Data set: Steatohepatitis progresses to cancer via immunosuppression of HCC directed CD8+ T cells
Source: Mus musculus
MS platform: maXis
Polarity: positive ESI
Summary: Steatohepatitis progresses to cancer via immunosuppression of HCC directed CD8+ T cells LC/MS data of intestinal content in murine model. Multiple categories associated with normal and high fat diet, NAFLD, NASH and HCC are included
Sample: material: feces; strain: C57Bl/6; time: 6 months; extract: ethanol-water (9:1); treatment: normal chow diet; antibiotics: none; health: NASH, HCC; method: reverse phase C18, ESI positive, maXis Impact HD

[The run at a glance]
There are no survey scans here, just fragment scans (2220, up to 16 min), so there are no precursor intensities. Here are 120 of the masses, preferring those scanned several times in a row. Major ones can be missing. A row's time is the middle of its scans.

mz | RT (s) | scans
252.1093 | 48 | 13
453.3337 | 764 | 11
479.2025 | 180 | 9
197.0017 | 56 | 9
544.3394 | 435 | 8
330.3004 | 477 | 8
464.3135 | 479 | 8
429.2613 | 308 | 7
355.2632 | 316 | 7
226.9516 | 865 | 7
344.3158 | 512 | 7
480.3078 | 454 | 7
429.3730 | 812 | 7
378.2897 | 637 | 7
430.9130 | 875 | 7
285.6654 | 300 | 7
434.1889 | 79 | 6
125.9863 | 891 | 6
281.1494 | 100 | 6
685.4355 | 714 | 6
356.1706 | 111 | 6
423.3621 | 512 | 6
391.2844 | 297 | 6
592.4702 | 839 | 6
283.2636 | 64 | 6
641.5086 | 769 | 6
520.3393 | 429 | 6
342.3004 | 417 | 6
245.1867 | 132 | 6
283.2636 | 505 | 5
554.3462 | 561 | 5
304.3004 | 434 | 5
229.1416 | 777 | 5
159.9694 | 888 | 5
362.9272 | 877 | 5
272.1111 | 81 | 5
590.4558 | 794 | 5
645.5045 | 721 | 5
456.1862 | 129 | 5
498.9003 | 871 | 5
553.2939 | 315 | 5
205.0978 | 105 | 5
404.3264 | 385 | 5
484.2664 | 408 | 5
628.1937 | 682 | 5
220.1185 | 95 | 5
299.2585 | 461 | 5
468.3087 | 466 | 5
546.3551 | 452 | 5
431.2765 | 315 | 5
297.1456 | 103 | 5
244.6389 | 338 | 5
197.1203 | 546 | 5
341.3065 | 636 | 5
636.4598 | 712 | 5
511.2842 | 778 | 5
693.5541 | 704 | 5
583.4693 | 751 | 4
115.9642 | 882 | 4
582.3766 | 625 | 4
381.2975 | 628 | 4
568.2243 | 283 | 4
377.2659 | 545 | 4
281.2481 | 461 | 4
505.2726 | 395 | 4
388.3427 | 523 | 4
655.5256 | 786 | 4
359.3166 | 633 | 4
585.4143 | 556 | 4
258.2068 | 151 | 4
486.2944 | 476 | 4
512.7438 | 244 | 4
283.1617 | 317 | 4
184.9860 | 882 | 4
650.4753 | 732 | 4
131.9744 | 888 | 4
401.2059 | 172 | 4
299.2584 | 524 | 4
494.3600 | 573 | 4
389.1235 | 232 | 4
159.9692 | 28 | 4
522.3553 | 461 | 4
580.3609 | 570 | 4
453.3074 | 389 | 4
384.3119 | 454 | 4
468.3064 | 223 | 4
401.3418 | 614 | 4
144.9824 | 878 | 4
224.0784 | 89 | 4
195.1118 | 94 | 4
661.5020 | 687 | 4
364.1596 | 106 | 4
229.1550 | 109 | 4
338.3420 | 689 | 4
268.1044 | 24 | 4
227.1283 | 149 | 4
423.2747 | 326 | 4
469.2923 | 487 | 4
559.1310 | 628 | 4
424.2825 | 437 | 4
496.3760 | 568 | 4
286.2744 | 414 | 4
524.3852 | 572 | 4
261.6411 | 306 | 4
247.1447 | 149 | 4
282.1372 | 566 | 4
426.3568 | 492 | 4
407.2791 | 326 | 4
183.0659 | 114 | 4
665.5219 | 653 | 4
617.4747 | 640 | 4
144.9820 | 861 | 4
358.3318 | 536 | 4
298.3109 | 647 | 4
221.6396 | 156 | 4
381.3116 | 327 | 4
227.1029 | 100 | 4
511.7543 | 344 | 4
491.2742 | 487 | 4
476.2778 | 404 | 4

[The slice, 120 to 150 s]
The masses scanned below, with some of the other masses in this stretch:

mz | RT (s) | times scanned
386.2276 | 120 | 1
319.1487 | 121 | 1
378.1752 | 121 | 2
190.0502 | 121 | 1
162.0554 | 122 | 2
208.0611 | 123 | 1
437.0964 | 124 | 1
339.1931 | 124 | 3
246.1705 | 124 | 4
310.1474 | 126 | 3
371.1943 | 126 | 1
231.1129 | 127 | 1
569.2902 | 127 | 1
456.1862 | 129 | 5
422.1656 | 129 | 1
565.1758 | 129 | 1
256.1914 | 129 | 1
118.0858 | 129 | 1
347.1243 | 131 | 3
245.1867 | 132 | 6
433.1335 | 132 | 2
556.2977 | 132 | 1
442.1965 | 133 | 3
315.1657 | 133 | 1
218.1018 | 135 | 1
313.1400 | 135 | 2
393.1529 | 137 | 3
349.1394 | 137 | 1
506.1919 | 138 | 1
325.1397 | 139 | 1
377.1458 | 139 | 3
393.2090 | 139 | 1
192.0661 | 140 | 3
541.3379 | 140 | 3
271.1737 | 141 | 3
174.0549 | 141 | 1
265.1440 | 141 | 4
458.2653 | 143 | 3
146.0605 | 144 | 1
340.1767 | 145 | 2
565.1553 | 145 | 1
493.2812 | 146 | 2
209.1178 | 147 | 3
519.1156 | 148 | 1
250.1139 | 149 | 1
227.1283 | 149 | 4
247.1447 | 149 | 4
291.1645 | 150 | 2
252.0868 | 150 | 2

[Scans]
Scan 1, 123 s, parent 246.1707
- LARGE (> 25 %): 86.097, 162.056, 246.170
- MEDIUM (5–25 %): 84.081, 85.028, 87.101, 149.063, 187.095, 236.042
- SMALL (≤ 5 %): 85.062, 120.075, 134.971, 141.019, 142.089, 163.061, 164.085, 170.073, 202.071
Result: Best ion formula, uncertain: C12H24NO4+. This scan alone may not settle the call. Estimated probability 0.75.
Fragment ions:
- 246.170 = precursor
- 187.095 = C9H15O4+ (C3H9N lost)
- 86.097 = C5H12N+
- 85.028 = C4H5O2+
- 84.081 = C5H10N+

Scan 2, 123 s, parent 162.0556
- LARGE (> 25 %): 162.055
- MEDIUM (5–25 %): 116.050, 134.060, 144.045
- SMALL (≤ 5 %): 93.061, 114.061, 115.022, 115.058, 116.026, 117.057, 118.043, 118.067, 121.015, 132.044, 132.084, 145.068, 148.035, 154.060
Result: Composition C9H8NO2+; not identified further. Estimated probability 1.00. Likely class: Quinolines and derivatives. Possibly formed in the source.
Fragment ions:
- 162.055 = precursor
- 144.045 = C9H6NO+ (H2O lost)
- 134.060 = C8H8NO+ (CO lost)
- 132.044 = C8H6NO+ (CH2O lost)
- 118.067 = C8H8N+ (CO2 lost)
- 116.050 = C8H6N+ (CH2O2 lost)

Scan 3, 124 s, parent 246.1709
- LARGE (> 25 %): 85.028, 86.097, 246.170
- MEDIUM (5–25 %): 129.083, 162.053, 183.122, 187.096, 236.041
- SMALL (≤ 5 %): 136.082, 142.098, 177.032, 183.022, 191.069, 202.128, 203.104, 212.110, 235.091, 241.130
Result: Best ion formula, uncertain: C12H24NO4+. Estimated probability 0.53.
Fragment ions:
- 246.170 = precursor
- 187.096 = C9H15O4+ (C3H9N lost)
- 86.097 = C5H12N+
- 85.028 = C4H5O2+

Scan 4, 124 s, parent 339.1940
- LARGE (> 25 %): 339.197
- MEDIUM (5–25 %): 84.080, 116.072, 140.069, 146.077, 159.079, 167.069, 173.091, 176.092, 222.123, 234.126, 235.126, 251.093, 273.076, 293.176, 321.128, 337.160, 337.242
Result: Low-mass fragments fit 116.072 C5H10NO2+, 84.080 C5H10N+.

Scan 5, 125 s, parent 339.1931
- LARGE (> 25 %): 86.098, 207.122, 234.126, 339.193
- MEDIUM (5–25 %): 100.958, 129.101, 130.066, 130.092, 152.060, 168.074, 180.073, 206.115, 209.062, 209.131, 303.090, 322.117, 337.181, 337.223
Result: Low-mass fragments fit 86.098 C5H12N+.

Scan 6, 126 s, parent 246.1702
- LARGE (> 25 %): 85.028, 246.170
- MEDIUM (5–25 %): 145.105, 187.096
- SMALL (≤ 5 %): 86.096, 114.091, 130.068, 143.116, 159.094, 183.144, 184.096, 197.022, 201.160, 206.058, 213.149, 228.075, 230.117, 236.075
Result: Best ion formula, uncertain: C12H24NO4+. Estimated probability 0.58.
Fragment ions:
- 246.170 = precursor
- 187.096 = C9H15O4+ (C3H9N lost)
- 184.096 = C9H14NO3+
- 114.091 = C6H12NO+
- 86.096 = C5H12N+
- 85.028 = C4H5O2+

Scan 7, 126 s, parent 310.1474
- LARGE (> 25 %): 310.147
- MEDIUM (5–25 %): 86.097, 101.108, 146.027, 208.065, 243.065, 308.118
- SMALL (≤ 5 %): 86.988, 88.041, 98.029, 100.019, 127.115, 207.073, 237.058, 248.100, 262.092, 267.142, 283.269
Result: Precursor loses HNCO to 267.142. Low-mass fragments fit 101.108 C5H13N2+, 88.041 C3H6NO2+, 86.097 C5H12N+.

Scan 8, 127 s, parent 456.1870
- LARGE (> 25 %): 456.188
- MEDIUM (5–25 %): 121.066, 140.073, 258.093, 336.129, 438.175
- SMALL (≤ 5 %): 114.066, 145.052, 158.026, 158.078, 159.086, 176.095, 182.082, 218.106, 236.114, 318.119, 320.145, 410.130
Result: Precursor loses H2O to 438.175.

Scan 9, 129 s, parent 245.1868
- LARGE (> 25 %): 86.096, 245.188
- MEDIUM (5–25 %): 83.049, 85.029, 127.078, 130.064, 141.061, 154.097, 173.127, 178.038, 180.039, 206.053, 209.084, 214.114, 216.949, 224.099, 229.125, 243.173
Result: Composition C12H25N2O3+; not identified further. This scan alone may not settle the call.

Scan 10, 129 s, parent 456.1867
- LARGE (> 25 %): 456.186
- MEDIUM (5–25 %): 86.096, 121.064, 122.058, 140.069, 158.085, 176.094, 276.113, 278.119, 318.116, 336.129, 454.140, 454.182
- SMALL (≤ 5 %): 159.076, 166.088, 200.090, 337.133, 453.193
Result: Low-mass fragments fit 86.096 C5H12N+.

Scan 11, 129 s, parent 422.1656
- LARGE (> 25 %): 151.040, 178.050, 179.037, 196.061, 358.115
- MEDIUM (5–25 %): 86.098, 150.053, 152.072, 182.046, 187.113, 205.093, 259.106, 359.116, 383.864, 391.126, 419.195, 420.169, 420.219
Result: Precursor loses CH5N to 391.126. Low-mass fragments fit 86.098 C5H12N+.

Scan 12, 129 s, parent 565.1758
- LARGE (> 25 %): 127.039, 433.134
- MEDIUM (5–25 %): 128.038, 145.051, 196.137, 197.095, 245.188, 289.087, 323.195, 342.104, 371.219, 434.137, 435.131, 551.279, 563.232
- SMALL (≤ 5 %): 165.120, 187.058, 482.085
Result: Best ion formula, uncertain: C23H33O16+. Estimated probability 0.58.
Fragment ions:
- 433.134 = C18H25O12+
- 289.087 = C19H13O3+
- 245.188 = C17H25O+
- 197.095 = C14H13O+
- 187.058 = C8H11O5+
- 127.039 = C6H7O3+
Structure candidates for C23H32O16 [M+H]+, most likely first:
- Cc1occc(=O)c1OC1OC(COC(=O)CC(C)(O)CC(=O)O)C(O)C(O)C1OC1OCC(O)(CO)C1O 0.14
- not listed 0.86

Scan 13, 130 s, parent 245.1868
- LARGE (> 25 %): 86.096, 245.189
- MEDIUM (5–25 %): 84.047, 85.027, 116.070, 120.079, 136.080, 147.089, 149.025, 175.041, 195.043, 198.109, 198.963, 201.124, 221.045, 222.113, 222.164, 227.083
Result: Low-mass fragments fit 116.070 C5H10NO2+, 86.096 C5H12N+. Candidate ion formulas, none certain: C12H25N2O3+ 0.13.

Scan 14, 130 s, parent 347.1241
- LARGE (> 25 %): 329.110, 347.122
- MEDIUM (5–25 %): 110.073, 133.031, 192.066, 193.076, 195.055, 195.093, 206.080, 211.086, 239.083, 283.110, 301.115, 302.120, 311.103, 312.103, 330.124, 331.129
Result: C17H19N2O6+; most likely C17H18N2O6 as [M+H]+. No structure assigned. Estimated probability 0.81.
Fragment ions:
- 347.122 = precursor
- 329.110 = C17H17N2O5+ (H2O lost)
- 311.103 = C17H15N2O4+ (2 H2O lost)
- 301.115 = C16H17N2O4+ (CH2O2 lost)
- 283.110 = C16H15N2O3+ (CH2O2 + H2O lost)
- 239.083 = C14H11N2O2+
- 211.086 = C13H11N2O+
- 206.080 = C11H12NO3+
- 195.093 = C13H11N2+
- 195.055 = C12H7N2O+
- 193.076 = C13H9N2+
- 192.066 = C10H10NO3+
Structure candidates for C17H18N2O6 [M+H]+, most likely first:
- Nifedipine, COC(=O)C1=C(C)NC(C)=C(C(=O)OC)C1c1ccccc1[N+](=O)[O-] 0.35
- not listed 0.65

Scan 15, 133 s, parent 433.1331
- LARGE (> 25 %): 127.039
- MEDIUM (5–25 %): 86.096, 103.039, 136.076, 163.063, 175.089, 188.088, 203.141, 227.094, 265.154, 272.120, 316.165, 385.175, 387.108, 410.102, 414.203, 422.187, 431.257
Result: Low-mass fragments fit 86.096 C5H12N+.

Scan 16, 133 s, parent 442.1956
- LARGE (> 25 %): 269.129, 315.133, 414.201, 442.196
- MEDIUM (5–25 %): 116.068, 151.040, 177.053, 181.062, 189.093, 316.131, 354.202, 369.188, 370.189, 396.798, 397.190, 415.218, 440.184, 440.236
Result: Precursor loses CO to 414.201. Candidate ion formulas, none certain: C23H28N3O6+ 0.13.

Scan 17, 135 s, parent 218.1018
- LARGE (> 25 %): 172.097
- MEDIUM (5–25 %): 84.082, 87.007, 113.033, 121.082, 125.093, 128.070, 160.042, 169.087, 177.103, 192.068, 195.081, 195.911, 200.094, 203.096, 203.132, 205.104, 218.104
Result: C9H16NO5+; most likely C9H15NO5 as [M+H]+. No structure assigned. Estimated probability 0.85. Likely class: Carboxylic acids and derivatives.
Fragment ions:
- 218.104 = precursor
- 200.094 = C9H14NO4+ (H2O lost)
- 172.097 = C8H14NO3+ (CH2O2 lost)
- 128.070 = C6H10NO2+ (C3H6O3 lost)
- 87.007 = C3H3O3+
- 84.082 = C5H10N+

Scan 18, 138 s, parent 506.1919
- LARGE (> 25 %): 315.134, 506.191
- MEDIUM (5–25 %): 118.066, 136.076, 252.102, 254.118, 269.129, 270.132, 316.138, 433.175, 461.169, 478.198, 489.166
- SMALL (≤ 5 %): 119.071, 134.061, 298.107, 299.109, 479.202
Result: C27H28N3O7+; most likely C27H27N3O7 as [M+H]+. No structure assigned. Estimated probability 0.96. Likely class: Carboxylic acids and derivatives.
Fragment ions:
- 506.191 = precursor
- 489.166 = C27H25N2O7+ (NH3 lost)
- 478.198 = C26H28N3O6+ (CO lost)
- 461.169 = C26H25N2O6+ (CH3NO lost)
- 433.175 = C25H25N2O5+ (C2H3NO2 lost)
- 315.134 = C17H19N2O4+
- 298.107 = C17H16NO4+
- 269.129 = C16H17N2O2+
- 254.118 = C16H16NO2+
- 252.102 = C16H14NO2+
- 136.076 = C8H10NO+
- 119.071 = C5H11O3+
- 118.066 = C8H8N+
Structure candidates for C27H27N3O7 [M+H]+, most likely first:
- NC1Cc2ccc(O)c(c2)Oc2ccc(cc2)CC(C(=O)O)NC(=O)C(Cc2ccc(O)cc2)NC1=O (in silico) 0.14
- NC1Cc2ccc(cc2)Oc2cc(ccc2O)CC(C(=O)O)N=C(O)C(Cc2ccc(O)cc2)N=C1O (in silico) 0.03
- not listed 0.83

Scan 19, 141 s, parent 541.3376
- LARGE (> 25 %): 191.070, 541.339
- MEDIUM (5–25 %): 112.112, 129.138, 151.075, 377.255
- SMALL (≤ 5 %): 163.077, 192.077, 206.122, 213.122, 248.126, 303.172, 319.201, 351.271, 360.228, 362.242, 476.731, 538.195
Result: C30H45N4O5+; most likely C30H44N4O5 as [M+H]+. No structure assigned. Estimated probability 0.91.
Fragment ions:
- 541.339 = precursor
- 362.242 = C20H32N3O3+
- 360.228 = C20H30N3O3+
- 351.271 = C25H35O+
- 319.201 = C18H27N2O3+
- 213.122 = C10H17N2O3+
- 192.077 = C9H10N3O2+
- 191.070 = C11H11O3+
- 163.077 = C10H11O2+
- 151.075 = C9H11O2+
- 129.138 = C7H17N2+
- 112.112 = C7H14N+

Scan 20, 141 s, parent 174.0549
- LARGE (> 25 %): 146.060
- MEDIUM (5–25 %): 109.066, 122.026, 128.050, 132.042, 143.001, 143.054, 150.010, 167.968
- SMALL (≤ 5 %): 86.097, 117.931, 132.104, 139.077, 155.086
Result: C10H8NO2+; most likely C10H7NO2 as [M+H]+. No structure assigned. Estimated probability 0.95.
Fragment ions:
- 146.060 = C9H8NO+ (CO lost)
- 128.050 = C9H6N+ (CH2O2 lost)
Structure candidates, most likely first:
- (2-oxo-2,3-dihydro-1H-indol-3-yl)acetic acid, O=C(O)CC1C(O)=Nc2ccccc21 as [M+H-H2O]+ 0.13
- N-Phenylmaleimide, O=C1C=CC(=O)N1c1ccccc1 as [M+H]+ 0.04
- not listed 0.83

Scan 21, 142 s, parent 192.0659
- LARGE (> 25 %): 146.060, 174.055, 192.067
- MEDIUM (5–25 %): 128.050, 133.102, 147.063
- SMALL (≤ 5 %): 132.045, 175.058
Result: Likely (2-oxo-2,3-dihydro-1H-indol-3-yl)acetic acid, O=C(O)CC1C(O)=Nc2ccccc21 (C10H9NO3, [M+H]+). Estimated probability 0.78. Likely class: Indoles and derivatives.
Fragment ions:
- 192.067 = precursor
- 174.055 = C10H8NO2+ (H2O lost)
- 146.060 = C9H8NO+ (CH2O2 lost)
- 132.045 = C8H6NO+ (*C1C(O)=Nc2ccccc21)
- 128.050 = C9H6N+ (CH2O2 + H2O lost)
Structure candidates for C10H9NO3 [M+H]+, most likely first:
- (2-oxo-2,3-dihydro-1H-indol-3-yl)acetic acid, O=C(O)CC1C(O)=Nc2ccccc21 0.78
- 4-hydroxy-1,2-dihydroquinoline-2-carboxylic acid, O=C(O)C1C=C(O)c2ccccc2N1 0.03
- not listed 0.19

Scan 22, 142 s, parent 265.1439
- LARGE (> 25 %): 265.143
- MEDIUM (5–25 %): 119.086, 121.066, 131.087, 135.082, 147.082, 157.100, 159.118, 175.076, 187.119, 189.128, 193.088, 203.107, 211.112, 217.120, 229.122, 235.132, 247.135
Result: Composition C15H21O4+; not identified further. Estimated probability 0.99.
Fragment ions:
- 265.143 = precursor
- 247.135 = C15H19O3+ (H2O lost)
- 235.132 = C14H19O3+ (CH2O lost)
- 229.122 = C15H17O2+ (2 H2O lost)
- 217.120 = C14H17O2+ (CH4O2 lost)
- 211.112 = C15H15O+ (3 H2O lost)
- 203.107 = C13H15O2+ (C2H6O2 lost)
- 189.128 = C13H17O+ (C2H4O3 lost)
- 175.076 = C11H11O2+ (C4H10O2 lost)
- 159.118 = C12H15+
- 157.100 = C12H13+
- 147.082 = C10H11O+
- 135.082 = C9H11O+
- 131.087 = C10H11+
- 121.066 = C8H9O+
- 119.086 = C9H11+

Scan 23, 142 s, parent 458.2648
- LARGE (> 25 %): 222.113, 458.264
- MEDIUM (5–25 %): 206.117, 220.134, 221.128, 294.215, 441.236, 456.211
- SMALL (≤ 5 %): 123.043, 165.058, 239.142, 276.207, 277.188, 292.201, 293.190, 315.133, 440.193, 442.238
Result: C25H36N3O5+; most likely C25H35N3O5 as [M+H]+. No structure assigned. Estimated probability 0.92. Likely class: Phenols.
Fragment ions:
- 458.264 = precursor
- 442.238 = C24H32N3O5+ (CH4 lost)
- 441.236 = C25H33N2O5+ (NH3 lost)
- 315.133 = C17H19N2O4+
- 293.190 = C21H25O+
- 292.201 = C16H26N3O2+
- 276.207 = C16H26N3O+
- 239.142 = C17H19O+
- 222.113 = C12H16NO3+
- 221.128 = C12H17N2O2+
- 220.134 = C13H18NO2+
- 206.117 = C12H16NO2+
- 123.043 = C7H7O2+

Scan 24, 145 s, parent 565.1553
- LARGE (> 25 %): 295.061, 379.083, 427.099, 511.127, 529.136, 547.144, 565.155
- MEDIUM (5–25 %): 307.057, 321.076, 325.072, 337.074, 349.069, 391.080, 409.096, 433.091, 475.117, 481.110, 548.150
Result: Schaftoside, O=c1cc(-c2ccc(O)cc2)oc2c(C3OCC(O)C(O)C3O)c(O)c(C3OC(CO)C(O)C(O)C3O)c(O)c12 or a close isomer (C26H28O14, [M+H]+). Estimated probability 0.96.
Fragment ions:
- 565.155 = precursor
- 547.144 = C26H27O13+ (H2O lost)
- 529.136 = C26H25O12+ (2 H2O lost)
- 511.127 = C26H23O11+ (3 H2O lost)
- 481.110 = C25H21O10+
- 433.091 = C24H17O8+
- 427.099 = C22H19O9+
- 409.096 = C15H21O13+
- 379.083 = C14H19O12+
- 337.074 = C12H17O11+
- 325.072 = C18H13O6+
- 321.076 = C19H13O5+
- 295.061 = C17H11O5+
Structure candidates for C26H28O14 [M+H]+, most likely first:
- Schaftoside, O=c1cc(-c2ccc(O)cc2)oc2c(C3OCC(O)C(O)C3O)c(O)c(C3OC(CO)C(O)C(O)C3O)c(O)c12 0.07
- Isoschaftoside, O=c1cc(-c2ccc(O)cc2)oc2c(C3OC(CO)C(O)C(O)C3O)c(O)c(C3OCC(O)C(O)C3O)c(O)c12 0.04
- Apigenin 6-C-glucoside 8-C-arabinoside, O=c1cc(-c2ccc(O)cc2)oc2c(C3OC(CO)C(O)C3O)c(O)c(C3OC(CO)C(O)C(O)C3O)c(O)c12 0.04
- not listed 0.85

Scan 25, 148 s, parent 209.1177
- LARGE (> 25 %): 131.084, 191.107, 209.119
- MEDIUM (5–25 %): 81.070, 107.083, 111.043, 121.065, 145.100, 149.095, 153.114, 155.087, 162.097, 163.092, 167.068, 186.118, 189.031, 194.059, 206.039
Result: C12H17O3+; most likely C12H16O3 as [M+H]+. No structure assigned. Estimated probability 0.75.
Fragment ions:
- 209.119 = precursor
- 191.107 = C12H15O2+ (H2O lost)
- 167.068 = C9H11O3+ (C3H6 lost)
- 155.087 = C12H11+ (3 H2O lost)
- 149.095 = C10H13O+ (C2H4O2 lost)
- 145.100 = C11H13+ (CH2O2 + H2O lost)
- 131.084 = C10H11+ (C2H6O3 lost)
- 121.065 = C8H9O+ (C4H8O2 lost)
- 111.043 = C6H7O2+ (C6H10O lost)
- 81.070 = C6H9+

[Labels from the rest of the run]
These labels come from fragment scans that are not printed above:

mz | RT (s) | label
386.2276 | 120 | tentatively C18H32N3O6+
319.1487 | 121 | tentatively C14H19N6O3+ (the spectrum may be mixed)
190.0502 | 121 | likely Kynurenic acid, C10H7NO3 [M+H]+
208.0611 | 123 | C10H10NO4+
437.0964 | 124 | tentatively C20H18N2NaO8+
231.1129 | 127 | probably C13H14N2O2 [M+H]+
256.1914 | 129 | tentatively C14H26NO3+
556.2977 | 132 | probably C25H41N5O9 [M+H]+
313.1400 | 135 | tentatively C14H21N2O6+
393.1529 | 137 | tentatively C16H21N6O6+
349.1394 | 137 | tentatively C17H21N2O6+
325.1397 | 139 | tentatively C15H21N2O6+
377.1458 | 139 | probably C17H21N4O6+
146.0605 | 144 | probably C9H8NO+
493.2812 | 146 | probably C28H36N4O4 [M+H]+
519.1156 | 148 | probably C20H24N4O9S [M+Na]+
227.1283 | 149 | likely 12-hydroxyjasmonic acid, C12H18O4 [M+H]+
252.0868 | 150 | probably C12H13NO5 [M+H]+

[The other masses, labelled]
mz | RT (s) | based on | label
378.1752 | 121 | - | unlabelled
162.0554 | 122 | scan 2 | C9H8NO2+
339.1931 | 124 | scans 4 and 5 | unlabelled
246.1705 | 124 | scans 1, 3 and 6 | tentatively C12H24NO4+
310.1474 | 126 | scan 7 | unlabelled
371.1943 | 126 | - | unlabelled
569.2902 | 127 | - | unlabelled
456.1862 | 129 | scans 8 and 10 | unlabelled
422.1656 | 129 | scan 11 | unlabelled
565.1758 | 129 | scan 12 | tentatively C23H33O16+
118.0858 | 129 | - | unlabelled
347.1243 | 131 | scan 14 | probably C17H18N2O6 [M+H]+
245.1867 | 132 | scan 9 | probably C12H25N2O3+
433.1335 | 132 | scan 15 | unlabelled
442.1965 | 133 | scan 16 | unlabelled
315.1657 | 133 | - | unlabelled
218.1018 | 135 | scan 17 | probably C9H15NO5 [M+H]+
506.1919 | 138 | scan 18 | probably C27H27N3O7 [M+H]+
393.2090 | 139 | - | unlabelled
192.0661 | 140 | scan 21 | likely (2-oxo-2,3-dihydro-1H-indol-3-yl)acetic acid, C10H9NO3 [M+H]+
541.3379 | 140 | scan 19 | probably C30H44N4O5 [M+H]+
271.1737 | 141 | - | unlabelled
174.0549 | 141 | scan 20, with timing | probably [M+H-H2O]+ of the molecule that gives 192.0661 (likely (2-oxo-2,3-dihydro-1H-indol-3-yl)acetic acid)
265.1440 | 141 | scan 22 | C15H21O4+
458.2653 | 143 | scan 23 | probably C25H35N3O5 [M+H]+
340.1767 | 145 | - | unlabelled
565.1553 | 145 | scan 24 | Schaftoside or an isomer, C26H28O14 [M+H]+
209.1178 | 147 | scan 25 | probably C12H16O3 [M+H]+
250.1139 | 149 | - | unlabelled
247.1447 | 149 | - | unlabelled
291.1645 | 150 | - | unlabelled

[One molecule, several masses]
- At 140 s, 2 masses probably come from one molecule, likely (2-oxo-2,3-dihydro-1H-indol-3-yl)acetic acid (C10H9NO3): 192.0661 [M+H]+ and 174.0549 [M+H-H2O]+.